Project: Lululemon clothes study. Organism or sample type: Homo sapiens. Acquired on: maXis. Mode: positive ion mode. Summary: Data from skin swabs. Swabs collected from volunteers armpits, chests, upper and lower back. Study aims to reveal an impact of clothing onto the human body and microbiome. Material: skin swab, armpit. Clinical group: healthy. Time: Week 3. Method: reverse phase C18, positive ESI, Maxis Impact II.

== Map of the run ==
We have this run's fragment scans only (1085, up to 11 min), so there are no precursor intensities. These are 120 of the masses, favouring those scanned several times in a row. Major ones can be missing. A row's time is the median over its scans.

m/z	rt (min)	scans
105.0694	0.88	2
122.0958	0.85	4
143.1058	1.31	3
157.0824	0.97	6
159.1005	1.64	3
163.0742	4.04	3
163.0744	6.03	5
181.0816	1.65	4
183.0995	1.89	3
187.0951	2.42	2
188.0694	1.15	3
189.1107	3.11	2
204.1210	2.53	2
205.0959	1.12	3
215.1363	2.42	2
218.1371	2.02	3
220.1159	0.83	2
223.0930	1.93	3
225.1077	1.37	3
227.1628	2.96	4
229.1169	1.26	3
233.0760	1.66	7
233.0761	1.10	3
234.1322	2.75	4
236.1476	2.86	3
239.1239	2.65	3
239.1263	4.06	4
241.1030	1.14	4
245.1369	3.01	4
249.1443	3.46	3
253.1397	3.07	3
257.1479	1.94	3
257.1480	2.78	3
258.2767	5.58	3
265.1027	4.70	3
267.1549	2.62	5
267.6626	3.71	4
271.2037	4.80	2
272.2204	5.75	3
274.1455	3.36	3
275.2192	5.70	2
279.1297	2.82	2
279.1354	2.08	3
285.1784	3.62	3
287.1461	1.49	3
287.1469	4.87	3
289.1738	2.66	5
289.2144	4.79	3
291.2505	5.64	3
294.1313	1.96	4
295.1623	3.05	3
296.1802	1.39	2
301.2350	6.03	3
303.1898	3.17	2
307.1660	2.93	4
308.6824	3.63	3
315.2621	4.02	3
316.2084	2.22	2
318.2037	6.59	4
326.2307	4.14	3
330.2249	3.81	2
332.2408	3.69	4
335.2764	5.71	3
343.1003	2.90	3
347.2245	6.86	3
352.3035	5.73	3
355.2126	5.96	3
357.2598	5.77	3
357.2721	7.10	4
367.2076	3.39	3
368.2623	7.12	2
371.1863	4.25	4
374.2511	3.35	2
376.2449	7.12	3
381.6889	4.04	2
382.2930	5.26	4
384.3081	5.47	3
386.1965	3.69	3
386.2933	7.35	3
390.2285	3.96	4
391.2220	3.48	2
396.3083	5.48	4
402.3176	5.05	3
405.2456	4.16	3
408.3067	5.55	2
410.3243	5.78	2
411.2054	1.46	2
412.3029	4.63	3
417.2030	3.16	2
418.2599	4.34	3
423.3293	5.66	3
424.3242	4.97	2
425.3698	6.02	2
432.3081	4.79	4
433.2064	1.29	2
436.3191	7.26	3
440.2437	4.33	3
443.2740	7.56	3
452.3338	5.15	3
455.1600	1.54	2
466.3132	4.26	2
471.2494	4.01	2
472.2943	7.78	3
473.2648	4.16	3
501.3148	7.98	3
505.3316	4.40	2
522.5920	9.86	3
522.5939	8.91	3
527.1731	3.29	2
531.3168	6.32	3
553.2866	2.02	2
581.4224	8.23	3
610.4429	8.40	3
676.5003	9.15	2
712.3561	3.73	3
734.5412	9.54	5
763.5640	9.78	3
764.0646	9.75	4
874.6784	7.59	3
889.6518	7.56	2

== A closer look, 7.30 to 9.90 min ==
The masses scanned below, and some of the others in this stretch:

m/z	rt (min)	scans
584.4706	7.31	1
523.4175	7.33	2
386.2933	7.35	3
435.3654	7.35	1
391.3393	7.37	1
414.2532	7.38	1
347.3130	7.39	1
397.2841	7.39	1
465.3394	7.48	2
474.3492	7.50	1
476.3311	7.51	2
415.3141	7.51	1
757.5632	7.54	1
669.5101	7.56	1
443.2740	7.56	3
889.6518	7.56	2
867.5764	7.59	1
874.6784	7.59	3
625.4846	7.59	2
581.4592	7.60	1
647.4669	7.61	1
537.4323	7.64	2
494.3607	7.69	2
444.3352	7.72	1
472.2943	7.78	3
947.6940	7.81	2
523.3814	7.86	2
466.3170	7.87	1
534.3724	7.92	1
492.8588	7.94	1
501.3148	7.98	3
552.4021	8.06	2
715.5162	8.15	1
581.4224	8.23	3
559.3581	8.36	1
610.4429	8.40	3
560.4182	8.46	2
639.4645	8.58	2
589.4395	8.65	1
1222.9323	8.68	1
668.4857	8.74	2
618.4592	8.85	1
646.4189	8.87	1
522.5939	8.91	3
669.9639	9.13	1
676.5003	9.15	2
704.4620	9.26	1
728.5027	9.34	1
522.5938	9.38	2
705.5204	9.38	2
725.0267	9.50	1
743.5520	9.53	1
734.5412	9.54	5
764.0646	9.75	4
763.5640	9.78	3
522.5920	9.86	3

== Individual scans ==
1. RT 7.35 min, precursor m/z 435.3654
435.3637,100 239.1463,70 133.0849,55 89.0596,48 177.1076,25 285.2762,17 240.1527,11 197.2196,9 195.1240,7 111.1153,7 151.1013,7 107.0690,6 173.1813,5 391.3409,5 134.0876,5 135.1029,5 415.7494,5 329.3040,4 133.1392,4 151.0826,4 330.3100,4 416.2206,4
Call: C24H51O6+; most likely C24H50O6 as [M+H]+. No structure assigned. Likely class: Organooxygen compounds.
Possible structures for C24H50O6 [M+H]+ (probability): CCCCCCCCCCCCCCOCCOCCOCCOCCOCCO (0.47) | something else (0.53)
Assigned peaks: m/z 107.0690 C4H11O3+ | m/z 111.1153 C8H15+ | m/z 135.1029 C6H15O3+ | m/z 195.1240 C8H19O5+ | m/z 239.1463 C10H23O6+ loss of C14H28 | m/z 285.2762 C18H37O2+ loss of C6H14O4 | m/z 329.3040 C20H41O3+ loss of C4H10O3 | m/z 391.3409 C22H47O5+ loss of C2H4O | m/z 435.3637 precursor

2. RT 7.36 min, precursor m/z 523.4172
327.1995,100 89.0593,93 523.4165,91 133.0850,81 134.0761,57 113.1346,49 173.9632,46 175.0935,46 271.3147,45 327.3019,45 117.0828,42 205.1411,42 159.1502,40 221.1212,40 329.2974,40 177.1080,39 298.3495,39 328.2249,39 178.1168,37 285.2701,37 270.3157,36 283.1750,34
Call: The ion is C28H59O8+. A better scan would help confirm this.

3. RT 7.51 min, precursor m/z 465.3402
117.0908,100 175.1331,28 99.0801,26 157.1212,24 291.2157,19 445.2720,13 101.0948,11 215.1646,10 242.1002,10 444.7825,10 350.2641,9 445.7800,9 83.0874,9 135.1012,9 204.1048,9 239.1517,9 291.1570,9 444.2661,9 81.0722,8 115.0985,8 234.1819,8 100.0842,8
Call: Tentative composition C24H49O8+.
Possible structures for C24H50O9 [M+H-H2O]+ (probability): PPG (8), CC(O)COC(C)COC(C)COC(C)COC(C)COC(C)COC(C)COC(C)CO (0.31) | something else (0.69)
Assigned peaks: m/z 83.0874 C6H11+ | m/z 99.0801 C6H11O+ | m/z 101.0948 C6H13O+ | m/z 117.0908 C6H13O2+ | m/z 135.1012 C6H15O3+ | m/z 157.1212 C9H17O2+ | m/z 175.1331 C9H19O3+ | m/z 215.1646 C12H23O3+ | m/z 239.1517 C10H23O6+ | m/z 291.2157 C15H31O5+ loss of C9H18O3

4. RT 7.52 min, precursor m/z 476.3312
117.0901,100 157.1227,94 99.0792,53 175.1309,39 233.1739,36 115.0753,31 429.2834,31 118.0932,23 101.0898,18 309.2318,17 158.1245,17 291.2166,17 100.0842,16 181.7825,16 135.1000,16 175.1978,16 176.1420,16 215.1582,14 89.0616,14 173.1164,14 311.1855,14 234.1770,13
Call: Fragments with one fitting formula: 135.1000 C6H15O3+, 89.0616 C4H9O2+. Tentative formulas, best first: C28H46NO5+, score 0.10. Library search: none.

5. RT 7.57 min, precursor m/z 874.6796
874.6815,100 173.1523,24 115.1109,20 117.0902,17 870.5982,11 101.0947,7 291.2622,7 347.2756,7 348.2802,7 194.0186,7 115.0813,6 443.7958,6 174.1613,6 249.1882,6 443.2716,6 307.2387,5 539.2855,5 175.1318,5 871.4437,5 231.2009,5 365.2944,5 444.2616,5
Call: Fragments with one fitting formula: 174.1613 C8H20N3O+. Formula: undetermined. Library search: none.

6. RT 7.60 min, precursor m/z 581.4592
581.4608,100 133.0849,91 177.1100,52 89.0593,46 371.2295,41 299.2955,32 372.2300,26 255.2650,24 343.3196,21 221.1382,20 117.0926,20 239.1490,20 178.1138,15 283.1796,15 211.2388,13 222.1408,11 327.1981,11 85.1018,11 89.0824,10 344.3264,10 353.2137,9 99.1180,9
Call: C31H65O9+; most likely C31H64O9 as [M+H]+. No structure assigned. Likely class: Organooxygen compounds.
Possible structures for C31H64O9 [M+H]+ (probability): CCCCCCCCCCCCCCCOCCOCCOCCOCCOCCOCCOCCOCCO (0.28) | something else (0.72)
Assigned peaks: m/z 85.1018 C6H13+ | m/z 99.1180 C7H15+ | m/z 117.0926 C6H13O2+ | m/z 239.1490 C10H23O6+ | m/z 299.2955 C19H39O2+ | m/z 327.1981 C14H31O8+ | m/z 343.3196 C21H43O3+ | m/z 353.2137 C16H33O8+ | m/z 371.2295 C16H35O9+ | m/z 581.4608 precursor

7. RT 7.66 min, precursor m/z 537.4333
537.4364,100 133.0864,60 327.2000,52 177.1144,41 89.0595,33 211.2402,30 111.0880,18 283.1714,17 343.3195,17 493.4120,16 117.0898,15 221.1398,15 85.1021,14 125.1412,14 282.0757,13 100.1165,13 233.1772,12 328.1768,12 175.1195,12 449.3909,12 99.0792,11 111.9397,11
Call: C29H61O8+; most likely C29H60O8 as [M+H]+. No structure assigned. Likely class: Organooxygen compounds. A better scan would help confirm this.
Possible structures for C29H60O8 [M+H]+ (probability): CCCCCCCCCCCCCCCOCCOCCOCCOCCOCCOCCOCCO (0.26) | something else (0.74)
Assigned peaks: m/z 85.1021 C6H13+ | m/z 99.0792 C6H11O+ | m/z 117.0898 C6H13O2+ | m/z 211.2402 C15H31+ | m/z 233.1772 C12H25O4+ | m/z 327.2000 C14H31O8+ | m/z 343.3195 C21H43O3+ loss of C8H18O5 | m/z 493.4120 C27H57O7+ loss of C2H4O | m/z 537.4364 precursor

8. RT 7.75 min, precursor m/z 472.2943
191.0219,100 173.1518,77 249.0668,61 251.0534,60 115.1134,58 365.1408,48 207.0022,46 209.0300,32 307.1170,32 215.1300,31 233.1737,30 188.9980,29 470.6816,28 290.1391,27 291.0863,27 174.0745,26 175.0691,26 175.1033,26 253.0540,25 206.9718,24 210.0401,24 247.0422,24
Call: Fragments with one fitting formula: 115.1134 C7H15O+. Formula: undetermined. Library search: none.

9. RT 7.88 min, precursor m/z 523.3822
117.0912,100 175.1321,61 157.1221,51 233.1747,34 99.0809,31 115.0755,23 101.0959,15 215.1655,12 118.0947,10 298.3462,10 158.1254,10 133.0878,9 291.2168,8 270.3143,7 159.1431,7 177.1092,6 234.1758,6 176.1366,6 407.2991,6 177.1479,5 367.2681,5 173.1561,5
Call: C27H55O9+; most likely C27H54O9 as [M+H]+. No structure assigned. Likely class: Organooxygen compounds.
Assigned peaks: m/z 99.0809 C6H11O+ | m/z 101.0959 C6H13O+ | m/z 115.0755 C6H11O2+ | m/z 117.0912 C6H13O2+ | m/z 133.0878 C6H13O3+ | m/z 157.1221 C9H17O2+ | m/z 175.1321 C9H19O3+ | m/z 177.1479 C9H21O3+ | m/z 215.1655 C12H23O3+ | m/z 233.1747 C12H25O4+ | m/z 291.2168 C15H31O5+ | m/z 367.2681 C18H39O7+ loss of C9H16O2 | m/z 407.2991 C21H43O7+ loss of C6H12O2

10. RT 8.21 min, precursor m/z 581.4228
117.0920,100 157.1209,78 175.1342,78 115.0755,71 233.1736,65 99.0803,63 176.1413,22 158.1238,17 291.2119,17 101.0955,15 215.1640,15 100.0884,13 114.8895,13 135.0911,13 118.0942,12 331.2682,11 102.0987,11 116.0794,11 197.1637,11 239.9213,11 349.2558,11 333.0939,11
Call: C30H61O10+; most likely C30H60O10 as [M+H]+. No structure assigned.
Possible structures (probability): PPG (10), CC(O)COC(C)COC(C)COC(C)COC(C)COC(C)COC(C)COC(C)COC(C)COC(C)CO as [M+H-H2O]+ (0.08) | 1,5,9,13,17,21,25,29,33,37-decaoxacyclotetracontane, C1COCCCOCCCOCCCOCCCOCCCOCCCOCCCOCCCOCCCOC1 as [M+H]+ (0.03) | something else (0.89)
Assigned peaks: m/z 99.0803 C6H11O+ | m/z 101.0955 C6H13O+ | m/z 115.0755 C6H11O2+ | m/z 117.0920 C6H13O2+ | m/z 157.1209 C9H17O2+ | m/z 175.1342 C9H19O3+ | m/z 215.1640 C12H23O3+ | m/z 233.1736 C12H25O4+ | m/z 291.2119 C22H27+ | m/z 349.2558 C18H37O6+

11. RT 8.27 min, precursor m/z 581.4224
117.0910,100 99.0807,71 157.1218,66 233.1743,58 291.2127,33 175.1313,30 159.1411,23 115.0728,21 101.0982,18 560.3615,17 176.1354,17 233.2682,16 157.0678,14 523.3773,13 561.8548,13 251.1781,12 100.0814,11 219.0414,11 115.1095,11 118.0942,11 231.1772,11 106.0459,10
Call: C30H61O10+; most likely C30H60O10 as [M+H]+. No structure assigned.
Possible structures (probability): PPG (10), CC(O)COC(C)COC(C)COC(C)COC(C)COC(C)COC(C)COC(C)COC(C)COC(C)CO as [M+H-H2O]+ (0.08) | 1,5,9,13,17,21,25,29,33,37-decaoxacyclotetracontane, C1COCCCOCCCOCCCOCCCOCCCOCCCOCCCOCCCOCCCOC1 as [M+H]+ (0.03) | something else (0.89)
Assigned peaks: m/z 99.0807 C6H11O+ | m/z 117.0910 C6H13O2+ | m/z 157.1218 C9H17O2+ | m/z 175.1313 C9H19O3+ | m/z 231.1772 C16H23O+ | m/z 233.1743 C12H25O4+ | m/z 251.1781 C19H23+ | m/z 291.2127 C22H27+

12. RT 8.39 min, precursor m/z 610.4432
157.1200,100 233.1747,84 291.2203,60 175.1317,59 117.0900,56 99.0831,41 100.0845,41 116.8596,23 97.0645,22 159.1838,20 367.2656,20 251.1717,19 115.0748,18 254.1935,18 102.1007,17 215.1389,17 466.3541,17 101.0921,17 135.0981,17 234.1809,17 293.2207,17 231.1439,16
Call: Fragments with one fitting formula: 159.1838 C9H23N2+, 102.1007 C4H12N3+. Formula: undetermined. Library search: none.

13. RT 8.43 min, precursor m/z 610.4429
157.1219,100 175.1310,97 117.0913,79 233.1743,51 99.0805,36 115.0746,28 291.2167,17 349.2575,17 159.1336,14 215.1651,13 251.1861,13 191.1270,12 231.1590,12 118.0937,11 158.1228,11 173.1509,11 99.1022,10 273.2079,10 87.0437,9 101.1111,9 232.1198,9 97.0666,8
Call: Tentative formulas, best first: C31H65NO8P+, score 0.54; C33H60N3O7+, score 0.09. Top candidate: [M+H]+ of C31H64NO8P. If C31H65NO8P+: fragment formulas: 291.2167 C15H31O5+, 273.2079 C15H29O4+, 251.1861 C12H27O5+, 233.1743 C12H25O4+, 232.1198 C10H18NO5+, 231.1590 C12H23O4+, 215.1651 C12H23O3+, 191.1270 C9H19O4+, 175.1310 C9H19O3+, 157.1219 C9H17O2+, 117.0913 C6H13O2+, 115.0746 C6H11O2+, 99.0805 C6H11O+, 97.0666 C6H9O+, 87.0437 C4H7O2+. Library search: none.

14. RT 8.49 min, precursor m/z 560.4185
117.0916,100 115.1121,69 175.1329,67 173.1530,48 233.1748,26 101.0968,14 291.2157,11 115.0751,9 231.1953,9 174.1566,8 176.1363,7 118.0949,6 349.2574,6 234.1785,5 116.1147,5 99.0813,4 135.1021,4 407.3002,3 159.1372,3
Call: Tentative formulas, best first: C30H58NO8+, score 0.20. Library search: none.

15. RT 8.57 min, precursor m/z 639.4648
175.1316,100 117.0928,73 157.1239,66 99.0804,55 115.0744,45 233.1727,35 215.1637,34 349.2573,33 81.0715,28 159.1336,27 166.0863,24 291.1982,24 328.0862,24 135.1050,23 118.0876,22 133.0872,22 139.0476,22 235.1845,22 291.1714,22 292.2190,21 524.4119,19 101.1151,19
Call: Tentative composition C33H67O11+. A better scan would help confirm this.
Assigned peaks: m/z 81.0715 C6H9+ | m/z 99.0804 C6H11O+ | m/z 115.0744 C6H11O2+ | m/z 117.0928 C6H13O2+ | m/z 133.0872 C6H13O3+ | m/z 157.1239 C9H17O2+ | m/z 175.1316 C9H19O3+ | m/z 215.1637 C12H23O3+ | m/z 233.1727 C12H25O4+ | m/z 291.1714 C21H23O+ | m/z 291.1982 C18H27O3+ | m/z 349.2573 C18H37O6+

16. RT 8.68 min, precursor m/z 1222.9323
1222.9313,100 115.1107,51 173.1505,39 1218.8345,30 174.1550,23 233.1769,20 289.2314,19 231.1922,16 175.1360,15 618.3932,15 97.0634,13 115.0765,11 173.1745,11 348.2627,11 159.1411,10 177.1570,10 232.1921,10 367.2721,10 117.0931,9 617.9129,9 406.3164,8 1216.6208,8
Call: Fragments with one fitting formula: 173.1745 C8H21N4+. Formula: undetermined. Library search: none.

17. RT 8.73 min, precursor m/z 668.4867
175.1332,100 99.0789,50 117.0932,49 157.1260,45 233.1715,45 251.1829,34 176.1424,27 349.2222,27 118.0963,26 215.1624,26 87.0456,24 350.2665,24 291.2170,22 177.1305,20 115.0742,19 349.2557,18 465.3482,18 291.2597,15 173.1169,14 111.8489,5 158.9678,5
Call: Fragments with one fitting formula: 118.0963 C4H12N3O+, 87.0456 C4H7O2+. Formula: undetermined. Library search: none.

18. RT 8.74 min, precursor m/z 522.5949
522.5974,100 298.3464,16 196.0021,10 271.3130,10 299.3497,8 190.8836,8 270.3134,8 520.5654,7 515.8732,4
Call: Tentative composition C36H76N+.

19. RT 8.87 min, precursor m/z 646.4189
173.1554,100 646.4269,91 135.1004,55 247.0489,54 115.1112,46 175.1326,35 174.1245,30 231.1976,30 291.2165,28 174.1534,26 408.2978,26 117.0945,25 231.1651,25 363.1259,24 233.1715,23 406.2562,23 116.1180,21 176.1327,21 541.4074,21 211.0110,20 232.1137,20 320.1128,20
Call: Fragments with one fitting formula: 135.1004 C6H15O3+, 116.1180 C5H14N3+. Formula: undetermined. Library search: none.

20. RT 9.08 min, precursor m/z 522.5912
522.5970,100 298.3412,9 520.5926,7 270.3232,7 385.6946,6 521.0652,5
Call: Tentative composition C36H76N+. A better scan would help confirm this.

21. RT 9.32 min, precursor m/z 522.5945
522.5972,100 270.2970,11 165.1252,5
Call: Tentative composition C36H76N+. A better scan would help confirm this.

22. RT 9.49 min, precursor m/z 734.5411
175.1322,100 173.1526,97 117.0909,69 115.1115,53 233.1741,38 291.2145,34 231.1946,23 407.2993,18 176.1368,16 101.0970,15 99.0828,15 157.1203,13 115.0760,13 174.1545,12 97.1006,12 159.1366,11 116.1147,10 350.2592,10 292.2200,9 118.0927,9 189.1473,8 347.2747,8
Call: Fragments with one fitting formula: 97.1006 C7H13+. Formula: undetermined. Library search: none.

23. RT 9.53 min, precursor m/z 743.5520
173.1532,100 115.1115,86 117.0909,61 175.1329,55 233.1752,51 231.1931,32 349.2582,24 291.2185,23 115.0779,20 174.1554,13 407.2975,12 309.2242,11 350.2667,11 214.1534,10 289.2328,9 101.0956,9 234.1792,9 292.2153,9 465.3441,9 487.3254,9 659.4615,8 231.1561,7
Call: Tentative composition C38H79O13+.
Assigned peaks: m/z 101.0956 C6H13O+ | m/z 115.1115 C7H15O+ | m/z 117.0909 C6H13O2+ | m/z 173.1532 C10H21O2+ | m/z 175.1329 C9H19O3+ | m/z 231.1931 C13H27O3+ | m/z 233.1752 C12H25O4+ | m/z 291.2185 C15H31O5+ | m/z 349.2582 C18H37O6+ | m/z 465.3441 C24H49O8+ | m/z 659.4615 C32H67O13+ loss of C6H12

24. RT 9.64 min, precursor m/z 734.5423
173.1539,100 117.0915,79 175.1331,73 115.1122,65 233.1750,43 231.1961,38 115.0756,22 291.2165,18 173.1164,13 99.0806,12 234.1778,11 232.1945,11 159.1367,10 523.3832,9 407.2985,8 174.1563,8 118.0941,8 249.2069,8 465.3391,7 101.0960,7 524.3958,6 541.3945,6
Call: Tentative formulas, best first: C39H76NO11+, score 0.27. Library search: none.

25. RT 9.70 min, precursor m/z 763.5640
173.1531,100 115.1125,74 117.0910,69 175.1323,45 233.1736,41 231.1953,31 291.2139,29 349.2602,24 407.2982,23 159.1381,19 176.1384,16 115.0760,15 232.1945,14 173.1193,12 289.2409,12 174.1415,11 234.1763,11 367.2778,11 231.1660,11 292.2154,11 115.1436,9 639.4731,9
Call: Formula: undetermined. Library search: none.

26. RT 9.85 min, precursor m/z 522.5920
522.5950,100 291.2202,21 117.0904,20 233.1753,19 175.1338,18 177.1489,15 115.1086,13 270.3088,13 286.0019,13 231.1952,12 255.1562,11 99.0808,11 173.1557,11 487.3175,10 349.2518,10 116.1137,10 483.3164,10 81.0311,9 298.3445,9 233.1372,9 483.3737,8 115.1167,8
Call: Tentative composition C36H76N+. A better scan would help confirm this. Some main peaks are unassigned, so the spectrum may be mixed.

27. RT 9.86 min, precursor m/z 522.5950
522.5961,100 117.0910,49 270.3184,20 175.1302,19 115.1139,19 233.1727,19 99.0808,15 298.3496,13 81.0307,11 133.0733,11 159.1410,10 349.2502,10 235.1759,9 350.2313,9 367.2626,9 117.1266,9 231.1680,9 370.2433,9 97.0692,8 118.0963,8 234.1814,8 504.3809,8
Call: Tentative composition C36H76N+. A better scan would help confirm this. Some main peaks are unassigned, so the spectrum may be mixed.

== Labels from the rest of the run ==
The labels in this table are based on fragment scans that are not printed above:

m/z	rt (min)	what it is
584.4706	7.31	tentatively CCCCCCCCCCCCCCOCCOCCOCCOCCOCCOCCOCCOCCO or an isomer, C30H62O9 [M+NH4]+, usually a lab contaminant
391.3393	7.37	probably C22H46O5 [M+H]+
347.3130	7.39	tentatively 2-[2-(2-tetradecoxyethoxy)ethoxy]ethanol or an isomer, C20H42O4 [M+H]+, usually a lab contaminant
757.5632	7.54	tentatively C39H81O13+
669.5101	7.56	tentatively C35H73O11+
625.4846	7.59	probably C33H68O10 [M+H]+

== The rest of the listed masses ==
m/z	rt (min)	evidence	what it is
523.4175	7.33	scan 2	probably C28H59O8+
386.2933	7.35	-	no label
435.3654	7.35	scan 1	probably C24H50O6 [M+H]+
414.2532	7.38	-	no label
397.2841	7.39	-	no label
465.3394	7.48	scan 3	tentatively C24H49O8+
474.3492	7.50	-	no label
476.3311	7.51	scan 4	no label
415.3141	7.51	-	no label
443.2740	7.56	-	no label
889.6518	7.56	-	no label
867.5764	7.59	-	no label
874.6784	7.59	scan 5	no label
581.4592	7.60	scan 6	probably C31H64O9 [M+H]+
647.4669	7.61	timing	probably [M+Na]+ of the molecule that gives 625.4846 (C33H68O10)
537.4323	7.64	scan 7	probably C29H60O8 [M+H]+
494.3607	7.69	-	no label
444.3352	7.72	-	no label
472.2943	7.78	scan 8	no label
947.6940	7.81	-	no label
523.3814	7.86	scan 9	probably C27H54O9 [M+H]+
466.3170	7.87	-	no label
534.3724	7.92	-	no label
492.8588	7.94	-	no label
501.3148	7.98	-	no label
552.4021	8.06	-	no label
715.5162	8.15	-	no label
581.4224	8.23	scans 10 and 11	probably C30H60O10 [M+H]+
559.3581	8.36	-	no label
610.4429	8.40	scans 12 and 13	no label
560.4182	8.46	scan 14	no label
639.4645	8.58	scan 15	tentatively C33H67O11+
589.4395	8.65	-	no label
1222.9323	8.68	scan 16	no label
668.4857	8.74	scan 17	no label
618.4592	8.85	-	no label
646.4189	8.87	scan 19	no label
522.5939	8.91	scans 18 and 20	tentatively C36H76N+
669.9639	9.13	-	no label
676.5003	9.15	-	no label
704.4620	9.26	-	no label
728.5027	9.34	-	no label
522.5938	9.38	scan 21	tentatively C36H76N+
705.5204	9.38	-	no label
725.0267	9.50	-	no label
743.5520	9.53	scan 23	tentatively C38H79O13+
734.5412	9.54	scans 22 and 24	no label
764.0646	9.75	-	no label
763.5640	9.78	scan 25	no label
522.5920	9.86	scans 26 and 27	tentatively C36H76N+ (the spectrum may be mixed)

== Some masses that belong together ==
- At 7.59 min, 2 masses probably come from one molecule, C33H68O10: 625.4846 [M+H]+ and 647.4669 [M+Na]+.